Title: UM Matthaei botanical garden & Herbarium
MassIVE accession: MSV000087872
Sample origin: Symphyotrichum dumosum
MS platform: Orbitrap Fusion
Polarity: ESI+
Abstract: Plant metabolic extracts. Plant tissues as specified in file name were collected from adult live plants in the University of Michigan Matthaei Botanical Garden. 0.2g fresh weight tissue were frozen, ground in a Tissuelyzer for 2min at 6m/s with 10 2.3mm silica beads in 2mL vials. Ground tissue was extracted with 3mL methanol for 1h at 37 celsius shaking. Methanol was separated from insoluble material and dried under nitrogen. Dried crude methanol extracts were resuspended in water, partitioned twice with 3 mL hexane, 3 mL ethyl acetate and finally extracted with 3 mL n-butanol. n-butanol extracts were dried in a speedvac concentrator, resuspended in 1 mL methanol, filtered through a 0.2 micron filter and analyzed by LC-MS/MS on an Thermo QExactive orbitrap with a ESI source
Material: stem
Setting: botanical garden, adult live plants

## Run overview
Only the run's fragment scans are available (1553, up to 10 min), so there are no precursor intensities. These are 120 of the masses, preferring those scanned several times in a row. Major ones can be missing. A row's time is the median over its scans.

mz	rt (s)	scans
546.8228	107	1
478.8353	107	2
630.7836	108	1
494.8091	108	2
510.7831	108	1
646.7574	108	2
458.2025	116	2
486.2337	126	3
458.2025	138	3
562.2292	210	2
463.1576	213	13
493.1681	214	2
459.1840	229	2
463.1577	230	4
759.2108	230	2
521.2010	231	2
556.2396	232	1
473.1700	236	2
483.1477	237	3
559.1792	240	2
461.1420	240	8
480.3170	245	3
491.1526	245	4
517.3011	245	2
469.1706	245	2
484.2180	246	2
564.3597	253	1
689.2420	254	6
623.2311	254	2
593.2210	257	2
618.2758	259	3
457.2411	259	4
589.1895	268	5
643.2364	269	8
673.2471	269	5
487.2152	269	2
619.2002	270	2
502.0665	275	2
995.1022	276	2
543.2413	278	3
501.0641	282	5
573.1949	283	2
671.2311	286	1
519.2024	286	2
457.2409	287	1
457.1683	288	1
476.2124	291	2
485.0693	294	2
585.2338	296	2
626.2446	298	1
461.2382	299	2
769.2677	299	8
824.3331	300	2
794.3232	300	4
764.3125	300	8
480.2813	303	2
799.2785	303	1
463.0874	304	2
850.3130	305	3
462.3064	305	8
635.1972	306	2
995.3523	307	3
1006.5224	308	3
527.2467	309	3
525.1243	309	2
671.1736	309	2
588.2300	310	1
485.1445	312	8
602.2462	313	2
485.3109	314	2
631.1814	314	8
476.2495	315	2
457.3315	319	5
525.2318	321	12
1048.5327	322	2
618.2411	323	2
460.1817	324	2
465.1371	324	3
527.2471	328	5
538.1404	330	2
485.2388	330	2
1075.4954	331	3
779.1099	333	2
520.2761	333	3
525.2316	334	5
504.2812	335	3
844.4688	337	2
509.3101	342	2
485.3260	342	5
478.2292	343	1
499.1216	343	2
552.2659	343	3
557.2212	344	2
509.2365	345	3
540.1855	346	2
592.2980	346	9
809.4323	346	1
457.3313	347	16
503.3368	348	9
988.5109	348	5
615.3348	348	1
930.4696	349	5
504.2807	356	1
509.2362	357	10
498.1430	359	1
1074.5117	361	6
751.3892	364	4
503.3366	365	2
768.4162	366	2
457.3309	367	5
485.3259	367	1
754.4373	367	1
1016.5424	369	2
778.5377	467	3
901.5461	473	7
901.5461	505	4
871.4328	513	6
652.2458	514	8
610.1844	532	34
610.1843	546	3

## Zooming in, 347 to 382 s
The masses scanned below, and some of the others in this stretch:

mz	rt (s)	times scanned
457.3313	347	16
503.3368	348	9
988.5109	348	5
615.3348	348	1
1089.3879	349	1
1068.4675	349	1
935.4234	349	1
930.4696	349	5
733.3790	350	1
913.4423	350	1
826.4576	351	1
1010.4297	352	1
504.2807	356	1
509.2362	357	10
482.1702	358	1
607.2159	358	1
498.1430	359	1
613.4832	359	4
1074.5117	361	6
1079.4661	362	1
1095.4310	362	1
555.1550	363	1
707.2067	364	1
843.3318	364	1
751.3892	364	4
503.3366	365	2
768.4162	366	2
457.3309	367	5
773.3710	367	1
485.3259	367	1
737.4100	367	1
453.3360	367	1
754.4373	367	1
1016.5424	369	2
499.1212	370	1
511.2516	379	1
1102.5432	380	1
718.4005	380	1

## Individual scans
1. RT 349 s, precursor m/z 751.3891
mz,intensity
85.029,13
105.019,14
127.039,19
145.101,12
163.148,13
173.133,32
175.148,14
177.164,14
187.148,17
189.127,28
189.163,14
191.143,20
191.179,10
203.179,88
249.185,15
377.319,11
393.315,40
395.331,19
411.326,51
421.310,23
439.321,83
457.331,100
[M+H]+ of C39H58O14: CC1(C)CCC2(C(=O)O)CCC3(C)C(=CCC4C5(C)CC(O)C(O)C(C)(C(=O)OC6OC(COC(=O)CC(=O)O)C(O)C(O)C6O)C5CCC43C)C2C1, or an isomer much like it.
Annotated peaks:
m/z 457.331 C29H45O4+
m/z 439.321 C29H43O3+
m/z 421.310 C29H41O2+
m/z 411.326 C28H43O2+
m/z 395.331 C28H43O+
m/z 393.315 C28H41O+
m/z 377.319 C28H41+
m/z 249.185 C16H25O2+
m/z 203.179 C15H23+
m/z 191.179 C14H23+
m/z 191.143 C13H19O+
m/z 189.163 C14H21+
m/z 189.127 C13H17O+
m/z 187.148 C14H19+
m/z 177.164 C13H21+
m/z 175.148 C13H19+
m/z 173.133 C13H17+
m/z 163.148 C12H19+
m/z 145.101 C11H13+
m/z 127.039 C6H7O3+
m/z 105.019 C3H5O4+
m/z 85.029 C4H5O2+
Chance of each structure for C39H58O14 [M+H]+:
CC1(C)CCC2(C(=O)O)CCC3(C)C(=CCC4C5(C)CC(O)C(O)C(C)(C(=O)OC6OC(COC(=O)CC(=O)O)C(O)C(O)C6O)C5CCC43C)C2C1 42%
not listed 58%

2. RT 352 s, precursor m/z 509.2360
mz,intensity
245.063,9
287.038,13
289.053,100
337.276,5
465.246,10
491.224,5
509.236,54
Likely formula C24H38O10 ([M+Na]+, ion C24H38NaO10+).
Annotated peaks:
m/z 509.236 C24H38NaO10+ (precursor)
m/z 491.224 C24H36NaO9+ (H2O lost)
m/z 465.246 C23H38NaO8+ (CO2 lost)
m/z 337.276 C21H37O3+
m/z 289.053 C9H14NaO9+
m/z 287.038 C9H12NaO9+
m/z 245.063 C8H14NaO7+

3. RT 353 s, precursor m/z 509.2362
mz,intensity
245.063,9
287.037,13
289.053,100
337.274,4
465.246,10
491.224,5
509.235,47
Likely formula C24H38O10 ([M+Na]+, ion C24H38NaO10+).
Annotated peaks:
m/z 509.235 C24H38NaO10+ (precursor)
m/z 491.224 C24H36NaO9+ (H2O lost)
m/z 465.246 C23H38NaO8+ (CO2 lost)
m/z 289.053 C9H14NaO9+
m/z 287.037 C9H12NaO9+
m/z 245.063 C8H14NaO7+

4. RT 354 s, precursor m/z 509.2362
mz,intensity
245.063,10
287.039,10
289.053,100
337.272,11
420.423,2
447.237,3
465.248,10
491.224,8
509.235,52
Likely formula C24H38O10 ([M+Na]+, ion C24H38NaO10+).
Annotated peaks:
m/z 509.235 C24H38NaO10+ (precursor)
m/z 491.224 C24H36NaO9+ (H2O lost)
m/z 465.248 C23H38NaO8+ (CO2 lost)
m/z 289.053 C9H14NaO9+
m/z 245.063 C8H14NaO7+

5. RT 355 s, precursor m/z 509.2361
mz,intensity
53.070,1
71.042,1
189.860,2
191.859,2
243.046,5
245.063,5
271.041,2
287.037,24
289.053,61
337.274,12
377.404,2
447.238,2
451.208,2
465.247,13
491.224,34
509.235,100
Likely formula C24H38O10 ([M+Na]+, ion C24H38NaO10+).
Annotated peaks:
m/z 509.235 C24H38NaO10+ (precursor)
m/z 491.224 C24H36NaO9+ (H2O lost)
m/z 465.247 C23H38NaO8+ (CO2 lost)
m/z 447.238 C23H36NaO7+ (CH2O3 lost)
m/z 337.274 C21H37O3+
m/z 289.053 C9H14NaO9+
m/z 287.037 C9H12NaO9+
m/z 245.063 C8H14NaO7+
m/z 243.046 C8H12NaO7+

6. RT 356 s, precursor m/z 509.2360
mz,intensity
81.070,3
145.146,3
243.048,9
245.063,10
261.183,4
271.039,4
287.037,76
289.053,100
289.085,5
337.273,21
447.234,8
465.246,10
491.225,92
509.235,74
Likely formula C24H38O10 ([M+Na]+, ion C24H38NaO10+).
Annotated peaks:
m/z 509.235 C24H38NaO10+ (precursor)
m/z 491.225 C24H36NaO9+ (H2O lost)
m/z 465.246 C23H38NaO8+ (CO2 lost)
m/z 447.234 C23H36NaO7+ (CH2O3 lost)
m/z 289.053 C9H14NaO9+
m/z 287.037 C9H12NaO9+
m/z 261.183 C15H26NaO2+
m/z 245.063 C8H14NaO7+
m/z 243.048 C8H12NaO7+

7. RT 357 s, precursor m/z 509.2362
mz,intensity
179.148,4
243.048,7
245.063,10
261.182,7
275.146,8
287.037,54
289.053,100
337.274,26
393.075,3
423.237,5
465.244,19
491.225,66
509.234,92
Likely formula C24H38O10 ([M+Na]+, ion C24H38NaO10+).
Annotated peaks:
m/z 509.234 C24H38NaO10+ (precursor)
m/z 491.225 C24H36NaO9+ (H2O lost)
m/z 423.237 C21H36NaO7+ (C3H2O3 lost)
m/z 337.274 C21H37O3+
m/z 289.053 C9H14NaO9+
m/z 287.037 C9H12NaO9+
m/z 275.146 C11H24NaO6+
m/z 261.182 C15H26NaO2+
m/z 245.063 C8H14NaO7+
m/z 243.048 C8H12NaO7+

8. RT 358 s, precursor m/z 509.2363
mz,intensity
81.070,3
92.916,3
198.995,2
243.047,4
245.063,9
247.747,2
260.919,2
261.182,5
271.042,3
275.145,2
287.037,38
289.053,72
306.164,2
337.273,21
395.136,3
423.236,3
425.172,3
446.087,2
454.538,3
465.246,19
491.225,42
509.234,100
Likely formula C24H38O10 ([M+Na]+, ion C24H38NaO10+).
Annotated peaks:
m/z 509.234 C24H38NaO10+ (precursor)
m/z 491.225 C24H36NaO9+ (H2O lost)
m/z 465.246 C23H38NaO8+ (CO2 lost)
m/z 423.236 C21H36NaO7+ (C3H2O3 lost)
m/z 289.053 C9H14NaO9+
m/z 287.037 C9H12NaO9+
m/z 271.042 C9H12NaO8+
m/z 261.182 C15H26NaO2+
m/z 245.063 C8H14NaO7+
m/z 243.047 C8H12NaO7+

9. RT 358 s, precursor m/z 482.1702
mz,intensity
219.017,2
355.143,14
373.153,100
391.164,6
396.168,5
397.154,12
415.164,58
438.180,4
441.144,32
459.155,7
Ranked ion formulas (unconfirmed): C19H32NO11S+ 0.09.

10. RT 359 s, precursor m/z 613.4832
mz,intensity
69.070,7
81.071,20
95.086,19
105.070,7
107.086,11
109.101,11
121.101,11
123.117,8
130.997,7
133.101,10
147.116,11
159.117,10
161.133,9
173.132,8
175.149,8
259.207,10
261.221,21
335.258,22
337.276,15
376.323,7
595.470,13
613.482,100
Likely formula C39H64O5 ([M+H]+, ion C39H65O5+).
Annotated peaks:
m/z 613.482 C39H65O5+ (precursor)
m/z 595.470 C39H63O4+ (H2O lost)
m/z 337.276 C21H37O3+
m/z 335.258 C21H35O3+
m/z 261.221 C18H29O+
m/z 259.207 C18H27O+
m/z 175.149 C13H19+
m/z 173.132 C13H17+
m/z 161.133 C12H17+
m/z 159.117 C12H15+
m/z 147.116 C11H15+
m/z 133.101 C10H13+
m/z 130.997 C4H3O5+
m/z 123.117 C9H15+
m/z 121.101 C9H13+
m/z 109.101 C8H13+
m/z 107.086 C8H11+
m/z 105.070 C8H9+
m/z 95.086 C7H11+
m/z 81.071 C6H9+
m/z 69.070 C5H9+

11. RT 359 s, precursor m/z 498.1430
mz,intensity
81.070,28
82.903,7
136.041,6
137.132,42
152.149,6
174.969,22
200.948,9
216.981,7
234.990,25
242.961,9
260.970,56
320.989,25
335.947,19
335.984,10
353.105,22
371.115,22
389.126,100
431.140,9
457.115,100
Ranked ion formulas (unconfirmed): C22H28NO10S+ 0.75. If C22H28NO10S+: assigned ions: 457.115 C20H25O10S+, 389.126 C17H25O8S+, 353.105 C17H21O6S+, 260.970 C8H5O8S+, 234.990 C7H7O7S+, 216.981 C7H5O6S+, 174.969 C5H3O5S+, 137.132 C10H17+, 81.070 C6H9+.

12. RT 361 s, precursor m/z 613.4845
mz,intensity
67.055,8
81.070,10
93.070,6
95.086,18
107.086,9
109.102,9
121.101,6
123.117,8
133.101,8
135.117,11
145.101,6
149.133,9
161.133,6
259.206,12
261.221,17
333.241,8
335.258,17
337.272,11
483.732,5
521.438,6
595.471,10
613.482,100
Likely formula C39H64O5 ([M+H]+, ion C39H65O5+). Class: Glycerolipids.
Annotated peaks:
m/z 613.482 C39H65O5+ (precursor)
m/z 595.471 C39H63O4+ (H2O lost)
m/z 521.438 C36H57O2+ (C3H8O3 lost)
m/z 335.258 C21H35O3+
m/z 333.241 C21H33O3+
m/z 261.221 C18H29O+
m/z 259.206 C18H27O+
m/z 161.133 C12H17+
m/z 149.133 C11H17+
m/z 145.101 C11H13+
m/z 135.117 C10H15+
m/z 133.101 C10H13+
m/z 123.117 C9H15+
m/z 121.101 C9H13+
m/z 109.102 C8H13+
m/z 107.086 C8H11+
m/z 95.086 C7H11+
m/z 93.070 C7H9+
m/z 81.070 C6H9+
m/z 67.055 C5H7+

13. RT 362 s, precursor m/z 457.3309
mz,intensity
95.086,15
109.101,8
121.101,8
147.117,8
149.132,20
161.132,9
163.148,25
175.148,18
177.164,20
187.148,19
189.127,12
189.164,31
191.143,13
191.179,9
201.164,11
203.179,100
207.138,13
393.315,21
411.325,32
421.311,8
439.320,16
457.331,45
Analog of Maslinic acid (CC1(C)CCC2(C(=O)O)CCC3(C)C(=CCC4C5(C)CC(O)C(O)C(C)(C)C5CCC43C)C2C1); mass difference -16.0313, -CH4. Likely C29H44O4, observed as [M+H]+. Treat the relationship as a lead only.
Annotated peaks:
m/z 457.331 C29H45O4+ (precursor)
m/z 421.311 C29H41O2+ (2 H2O lost)
m/z 411.325 C28H43O2+ (CH2O2 lost)
m/z 393.315 C28H41O+ (CH2O2 + H2O lost)
m/z 203.179 C15H23+
m/z 201.164 C15H21+
m/z 191.179 C14H23+
m/z 191.143 C13H19O+
m/z 189.164 C14H21+
m/z 189.127 C13H17O+
m/z 187.148 C14H19+
m/z 177.164 C13H21+
m/z 175.148 C13H19+
m/z 163.148 C12H19+
m/z 161.132 C12H17+
m/z 149.132 C11H17+
m/z 147.117 C11H15+
m/z 121.101 C9H13+
m/z 109.101 C8H13+
m/z 95.086 C7H11+

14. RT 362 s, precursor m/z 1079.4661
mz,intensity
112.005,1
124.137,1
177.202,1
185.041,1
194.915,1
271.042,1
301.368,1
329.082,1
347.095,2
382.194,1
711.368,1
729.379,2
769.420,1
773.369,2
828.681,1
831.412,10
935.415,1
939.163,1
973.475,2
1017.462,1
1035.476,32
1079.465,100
Likely formula C51H76O23 ([M+Na]+, ion C51H76NaO23+).
Annotated peaks:
m/z 1079.465 C51H76NaO23+ (precursor)
m/z 1035.476 C50H76NaO21+ (CO2 lost)
m/z 973.475 C49H74NaO18+
m/z 347.095 C12H20NaO10+
m/z 329.082 C21H13O4+

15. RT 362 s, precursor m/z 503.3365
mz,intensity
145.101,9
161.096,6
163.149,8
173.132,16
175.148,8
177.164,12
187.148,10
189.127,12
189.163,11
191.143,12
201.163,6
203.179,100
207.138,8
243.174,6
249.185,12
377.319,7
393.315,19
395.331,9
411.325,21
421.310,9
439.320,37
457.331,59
The ion is C30H47O6+. May be an in-source fragment.
Annotated peaks:
m/z 457.331 C29H45O4+ (CH2O2 lost)
m/z 439.320 C29H43O3+ (CH2O2 + H2O lost)
m/z 421.310 C29H41O2+
m/z 411.325 C28H43O2+ (C2H4O4 lost)
m/z 395.331 C28H43O+
m/z 393.315 C28H41O+
m/z 377.319 C28H41+
m/z 249.185 C16H25O2+
m/z 243.174 C17H23O+
m/z 207.138 C13H19O2+
m/z 203.179 C15H23+
m/z 201.163 C15H21+
m/z 191.143 C13H19O+
m/z 189.163 C14H21+
m/z 189.127 C13H17O+
m/z 187.148 C14H19+
m/z 177.164 C13H21+
m/z 175.148 C13H19+
m/z 173.132 C13H17+
m/z 163.149 C12H19+
m/z 161.096 C11H13O+
m/z 145.101 C11H13+

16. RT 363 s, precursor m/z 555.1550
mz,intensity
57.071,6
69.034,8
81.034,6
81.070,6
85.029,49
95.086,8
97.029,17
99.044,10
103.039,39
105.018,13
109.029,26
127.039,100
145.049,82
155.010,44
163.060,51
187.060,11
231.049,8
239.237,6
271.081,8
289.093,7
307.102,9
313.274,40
Ion formula probably C21H31O17+.
Annotated peaks:
m/z 307.102 C12H19O9+
m/z 289.093 C12H17O8+
m/z 271.081 C12H15O7+
m/z 231.049 C9H11O7+
m/z 187.060 C8H11O5+
m/z 163.060 C6H11O5+
m/z 145.049 C6H9O4+
m/z 127.039 C6H7O3+
m/z 109.029 C6H5O2+
m/z 105.018 C3H5O4+
m/z 103.039 C4H7O3+
m/z 99.044 C5H7O2+
m/z 97.029 C5H5O2+
m/z 95.086 C7H11+
m/z 85.029 C4H5O2+
m/z 81.070 C6H9+
m/z 81.034 C5H5O+
m/z 69.034 C4H5O+
m/z 57.071 C4H9+

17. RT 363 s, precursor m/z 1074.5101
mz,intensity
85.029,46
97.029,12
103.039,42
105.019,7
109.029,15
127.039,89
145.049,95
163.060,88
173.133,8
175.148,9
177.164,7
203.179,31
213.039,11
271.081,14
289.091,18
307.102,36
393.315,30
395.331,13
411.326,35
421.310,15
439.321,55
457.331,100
Comes out with scan 14, and together they fit one molecule, C51H76O23, as [M+Na]+ there and [M+NH4]+ here. So this ion is probably C51H80NO23+.
Annotated peaks:
m/z 457.331 C29H45O4+
m/z 439.321 C29H43O3+
m/z 421.310 C29H41O2+
m/z 411.326 C28H43O2+
m/z 395.331 C28H43O+
m/z 393.315 C28H41O+
m/z 307.102 C12H19O9+
m/z 289.091 C12H17O8+
m/z 271.081 C12H15O7+
m/z 213.039 C9H9O6+
m/z 203.179 C15H23+
m/z 177.164 C13H21+
m/z 175.148 C13H19+
m/z 173.133 C13H17+
m/z 163.060 C6H11O5+
m/z 145.049 C6H9O4+
m/z 127.039 C6H7O3+
m/z 109.029 C6H5O2+
m/z 105.019 C3H5O4+
m/z 103.039 C4H7O3+
m/z 97.029 C5H5O2+
m/z 85.029 C4H5O2+

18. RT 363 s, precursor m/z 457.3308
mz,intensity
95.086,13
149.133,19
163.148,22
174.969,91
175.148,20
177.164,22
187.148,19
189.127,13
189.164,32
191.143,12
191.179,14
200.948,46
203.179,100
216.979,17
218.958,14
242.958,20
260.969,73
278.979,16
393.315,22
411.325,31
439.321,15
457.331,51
The ion is C29H45O4+. May be an in-source fragment.
Annotated peaks:
m/z 457.331 C29H45O4+ (precursor)
m/z 439.321 C29H43O3+ (H2O lost)
m/z 411.325 C28H43O2+ (CH2O2 lost)
m/z 393.315 C28H41O+ (CH2O2 + H2O lost)
m/z 203.179 C15H23+
m/z 191.179 C14H23+
m/z 191.143 C13H19O+
m/z 189.164 C14H21+
m/z 189.127 C13H17O+
m/z 187.148 C14H19+
m/z 177.164 C13H21+
m/z 175.148 C13H19+
m/z 163.148 C12H19+
m/z 149.133 C11H17+
m/z 95.086 C7H11+

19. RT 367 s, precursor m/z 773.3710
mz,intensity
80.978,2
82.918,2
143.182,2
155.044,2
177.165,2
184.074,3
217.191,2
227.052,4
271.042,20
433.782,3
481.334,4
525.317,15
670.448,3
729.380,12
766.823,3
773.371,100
This mass peaks at the same time as that of scan 1, and together they fit one molecule, C39H58O14, as [M+H]+ there and [M+Na]+ here. The ion is then C39H58NaO14+.
Annotated peaks:
m/z 773.371 C39H58NaO14+ (precursor)
m/z 729.380 C38H58NaO12+ (CO2 lost)
m/z 525.317 C30H46NaO6+
m/z 481.334 C31H45O4+
m/z 271.042 C9H12NaO8+
m/z 227.052 C8H12NaO6+

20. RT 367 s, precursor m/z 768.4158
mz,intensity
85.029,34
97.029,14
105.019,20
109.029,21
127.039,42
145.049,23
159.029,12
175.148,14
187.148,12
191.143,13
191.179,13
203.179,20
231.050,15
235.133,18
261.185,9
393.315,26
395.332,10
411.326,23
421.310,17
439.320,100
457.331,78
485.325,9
This mass peaks at the same time as that of scan 1, and together they fit one molecule, C39H58O14, as [M+H]+ there and [M+NH4]+ here. [M+NH4]+ of C39H58O14: CC1(C)CCC2(C(=O)O)CCC3(C)C(=CCC4C5(C)CC(O)C(O)C(C)(C(=O)OC6OC(COC(=O)CC(=O)O)C(O)C(O)C6O)C5CCC43C)C2C1, or an isomer much like it.
Annotated peaks:
m/z 485.325 C30H45O5+
m/z 457.331 C29H45O4+
m/z 439.320 C29H43O3+
m/z 421.310 C29H41O2+
m/z 411.326 C28H43O2+
m/z 395.332 C28H43O+
m/z 393.315 C28H41O+
m/z 261.185 C17H25O2+
m/z 235.133 C14H19O3+
m/z 231.050 C9H11O7+
m/z 203.179 C15H23+
m/z 191.179 C14H23+
m/z 191.143 C13H19O+
m/z 187.148 C14H19+
m/z 175.148 C13H19+
m/z 159.029 C6H7O5+
m/z 145.049 C6H9O4+
m/z 127.039 C6H7O3+
m/z 109.029 C6H5O2+
m/z 105.019 C3H5O4+
m/z 97.029 C5H5O2+
m/z 85.029 C4H5O2+
Chance of each structure for C39H58O14 [M+NH4]+:
CC1(C)CCC2(C(=O)O)CCC3(C)C(=CCC4C5(C)CC(O)C(O)C(C)(C(=O)OC6OC(COC(=O)CC(=O)O)C(O)C(O)C6O)C5CCC43C)C2C1 48%
not listed 52%

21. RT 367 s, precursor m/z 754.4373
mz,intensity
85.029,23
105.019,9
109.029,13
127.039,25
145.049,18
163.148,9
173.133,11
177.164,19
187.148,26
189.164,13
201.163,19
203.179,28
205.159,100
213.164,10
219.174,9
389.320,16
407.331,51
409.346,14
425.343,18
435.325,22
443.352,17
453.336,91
Likely formula C39H60O13 ([M+NH4]+, ion C39H64NO13+).
Annotated peaks:
m/z 453.336 C30H45O3+
m/z 443.352 C29H47O3+
m/z 435.325 C30H43O2+
m/z 425.343 C29H45O2+
m/z 409.346 C29H45O+
m/z 407.331 C29H43O+
m/z 389.320 C29H41+
m/z 219.174 C15H23O+
m/z 213.164 C16H21+
m/z 205.159 C14H21O+
m/z 203.179 C15H23+
m/z 201.163 C15H21+
m/z 189.164 C14H21+
m/z 187.148 C14H19+
m/z 177.164 C13H21+
m/z 173.133 C13H17+
m/z 163.148 C12H19+
m/z 145.049 C6H9O4+
m/z 127.039 C6H7O3+
m/z 109.029 C6H5O2+
m/z 105.019 C3H5O4+
m/z 85.029 C4H5O2+

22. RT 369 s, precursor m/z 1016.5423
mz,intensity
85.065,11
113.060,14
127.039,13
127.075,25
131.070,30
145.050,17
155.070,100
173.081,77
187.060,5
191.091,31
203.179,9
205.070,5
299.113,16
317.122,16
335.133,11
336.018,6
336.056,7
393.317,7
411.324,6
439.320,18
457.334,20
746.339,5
The ion is C50H82NO20+.
Annotated peaks:
m/z 439.320 C29H43O3+
m/z 393.317 C28H41O+
m/z 336.056 C11H14NO11+
m/z 335.133 C14H23O9+
m/z 317.122 C24H15N+•
m/z 299.113 C14H19O7+
m/z 203.179 C15H23+
m/z 191.091 C8H15O5+
m/z 187.060 C8H11O5+
m/z 173.081 C8H13O4+
m/z 155.070 C8H11O3+
m/z 145.050 C6H9O4+
m/z 131.070 C6H11O3+
m/z 127.075 C7H11O2+
m/z 127.039 C6H7O3+
m/z 113.060 C6H9O2+
m/z 85.065 C5H9O+

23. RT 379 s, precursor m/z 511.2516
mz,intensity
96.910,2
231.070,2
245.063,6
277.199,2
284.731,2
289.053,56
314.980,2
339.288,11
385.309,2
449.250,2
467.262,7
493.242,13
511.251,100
Likely formula C24H40O10 ([M+Na]+, ion C24H40NaO10+).
Annotated peaks:
m/z 511.251 C24H40NaO10+ (precursor)
m/z 493.242 C24H38NaO9+ (H2O lost)
m/z 467.262 C23H40NaO8+ (CO2 lost)
m/z 449.250 C23H38NaO7+ (CH2O3 lost)
m/z 289.053 C9H14NaO9+
m/z 245.063 C8H14NaO7+

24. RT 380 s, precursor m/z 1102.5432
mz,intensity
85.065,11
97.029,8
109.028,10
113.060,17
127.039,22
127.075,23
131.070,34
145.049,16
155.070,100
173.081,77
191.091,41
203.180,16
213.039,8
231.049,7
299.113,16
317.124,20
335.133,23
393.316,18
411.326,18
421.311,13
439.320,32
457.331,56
Likely formula C53H80O23 ([M+NH4]+, ion C53H84NO23+).
Annotated peaks:
m/z 457.331 C29H45O4+
m/z 439.320 C29H43O3+
m/z 421.311 C29H41O2+
m/z 411.326 C28H43O2+
m/z 393.316 C28H41O+
m/z 335.133 C14H23O9+
m/z 317.124 C14H21O8+
m/z 299.113 C14H19O7+
m/z 231.049 C9H11O7+
m/z 213.039 C9H9O6+
m/z 203.180 C15H23+
m/z 191.091 C8H15O5+
m/z 173.081 C8H13O4+
m/z 155.070 C8H11O3+
m/z 145.049 C6H9O4+
m/z 131.070 C6H11O3+
m/z 127.075 C7H11O2+
m/z 127.039 C6H7O3+
m/z 113.060 C6H9O2+
m/z 109.028 C6H5O2+
m/z 97.029 C5H5O2+
m/z 85.065 C5H9O+

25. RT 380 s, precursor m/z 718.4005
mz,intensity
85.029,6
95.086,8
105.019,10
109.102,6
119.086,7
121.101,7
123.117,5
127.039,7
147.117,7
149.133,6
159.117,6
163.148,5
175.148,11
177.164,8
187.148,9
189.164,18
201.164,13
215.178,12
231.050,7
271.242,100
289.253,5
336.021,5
Likely formula C35H56O14 ([M+NH4]+, ion C35H60NO14+).
Annotated peaks:
m/z 336.021 C10H10NO12+
m/z 289.253 C20H33O+
m/z 271.242 C20H31+
m/z 231.050 C9H11O7+
m/z 201.164 C15H21+
m/z 189.164 C14H21+
m/z 187.148 C14H19+
m/z 177.164 C13H21+
m/z 175.148 C13H19+
m/z 163.148 C12H19+
m/z 159.117 C12H15+
m/z 149.133 C11H17+
m/z 147.117 C11H15+
m/z 127.039 C6H7O3+
m/z 123.117 C9H15+
m/z 121.101 C9H13+
m/z 119.086 C9H11+
m/z 109.102 C8H13+
m/z 105.019 C3H5O4+
m/z 95.086 C7H11+
m/z 85.029 C4H5O2+

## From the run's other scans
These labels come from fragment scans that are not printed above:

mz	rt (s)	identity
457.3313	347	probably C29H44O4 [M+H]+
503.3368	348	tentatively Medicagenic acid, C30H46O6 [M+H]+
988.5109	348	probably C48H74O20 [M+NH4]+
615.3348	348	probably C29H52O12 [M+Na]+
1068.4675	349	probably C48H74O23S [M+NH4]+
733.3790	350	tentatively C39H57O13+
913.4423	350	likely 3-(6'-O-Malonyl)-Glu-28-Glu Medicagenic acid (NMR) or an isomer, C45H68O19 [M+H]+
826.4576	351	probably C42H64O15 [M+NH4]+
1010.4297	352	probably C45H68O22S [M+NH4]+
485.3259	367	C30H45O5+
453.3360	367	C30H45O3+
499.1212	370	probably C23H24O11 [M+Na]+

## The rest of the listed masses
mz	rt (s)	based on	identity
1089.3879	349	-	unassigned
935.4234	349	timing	probably [M+Na]+ of the molecule that gives 913.4423 (C45H68O19)
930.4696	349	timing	probably [M+NH4]+ of the molecule that gives 913.4423 (C45H68O19)
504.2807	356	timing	probably [M+NH4]+ of the molecule that gives 509.2362 (C24H38O10)
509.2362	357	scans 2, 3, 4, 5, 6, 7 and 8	probably C24H38O10 [M+Na]+
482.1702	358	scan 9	unassigned
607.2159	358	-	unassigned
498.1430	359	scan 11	unassigned
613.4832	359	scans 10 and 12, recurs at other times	probably C39H64O5 [M+H]+ (perhaps background, or a peak's tail)
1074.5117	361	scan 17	probably C51H76O23 [M+NH4]+
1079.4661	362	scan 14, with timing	probably [M+Na]+ of the molecule that gives 1074.5117 (C51H76O23)
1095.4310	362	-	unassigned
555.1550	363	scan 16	tentatively C21H31O17+
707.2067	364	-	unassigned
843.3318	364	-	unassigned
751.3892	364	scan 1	CC1(C)CCC2(C(=O)O)CCC3(C)C(=CCC4C5(C)CC(O)C(O)C(C)(C(=O)OC6OC(COC(=O)CC(=O)O)C(O)C(O)C6O)C5CCC43C)C2C1 or an isomer, C39H58O14 [M+H]+
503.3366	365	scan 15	C30H47O6+
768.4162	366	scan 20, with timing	probably [M+NH4]+ of the molecule that gives 751.3892 (C39H58O14)
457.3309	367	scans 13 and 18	probably C29H44O4 [M+H]+
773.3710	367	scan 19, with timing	probably [M+Na]+ of the molecule that gives 751.3892 (C39H58O14)
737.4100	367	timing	probably [M+H]+ of the molecule that gives 754.4373 (C39H60O13)
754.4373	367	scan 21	probably C39H60O13 [M+NH4]+
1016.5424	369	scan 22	C50H82NO20+
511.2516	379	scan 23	probably C24H40O10 [M+Na]+
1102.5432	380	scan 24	probably C53H80O23 [M+NH4]+
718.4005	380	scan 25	probably C35H56O14 [M+NH4]+

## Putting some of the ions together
- At 350 s, 3 masses probably come from one molecule, likely 3-(6'-O-Malonyl)-Glu-28-Glu Medicagenic acid (NMR) or an isomer (C45H68O19): 913.4423 [M+H]+, 935.4234 [M+Na]+ and 930.4696 [M+NH4]+.
- At 357 s, 2 masses probably come from one molecule, C24H38O10: 509.2362 [M+Na]+ and 504.2807 [M+NH4]+.
- At 361 s, 2 masses probably come from one molecule, C51H76O23: 1074.5117 [M+NH4]+ and 1079.4661 [M+Na]+.
- At 364 s, 3 masses probably come from one molecule, CC1(C)CCC2(C(=O)O)CCC3(C)C(=CCC4C5(C)CC(O)C(O)C(C)(C(=O)OC6OC(COC(=O)CC(=O)O)C(O)C(O)C6O)C5CCC43C)C2C1 or an isomer (C39H58O14): 751.3892 [M+H]+, 773.3710 [M+Na]+ and 768.4162 [M+NH4]+.
- At 367 s, 2 masses probably come from one molecule, C39H60O13: 754.4373 [M+NH4]+ and 737.4100 [M+H]+.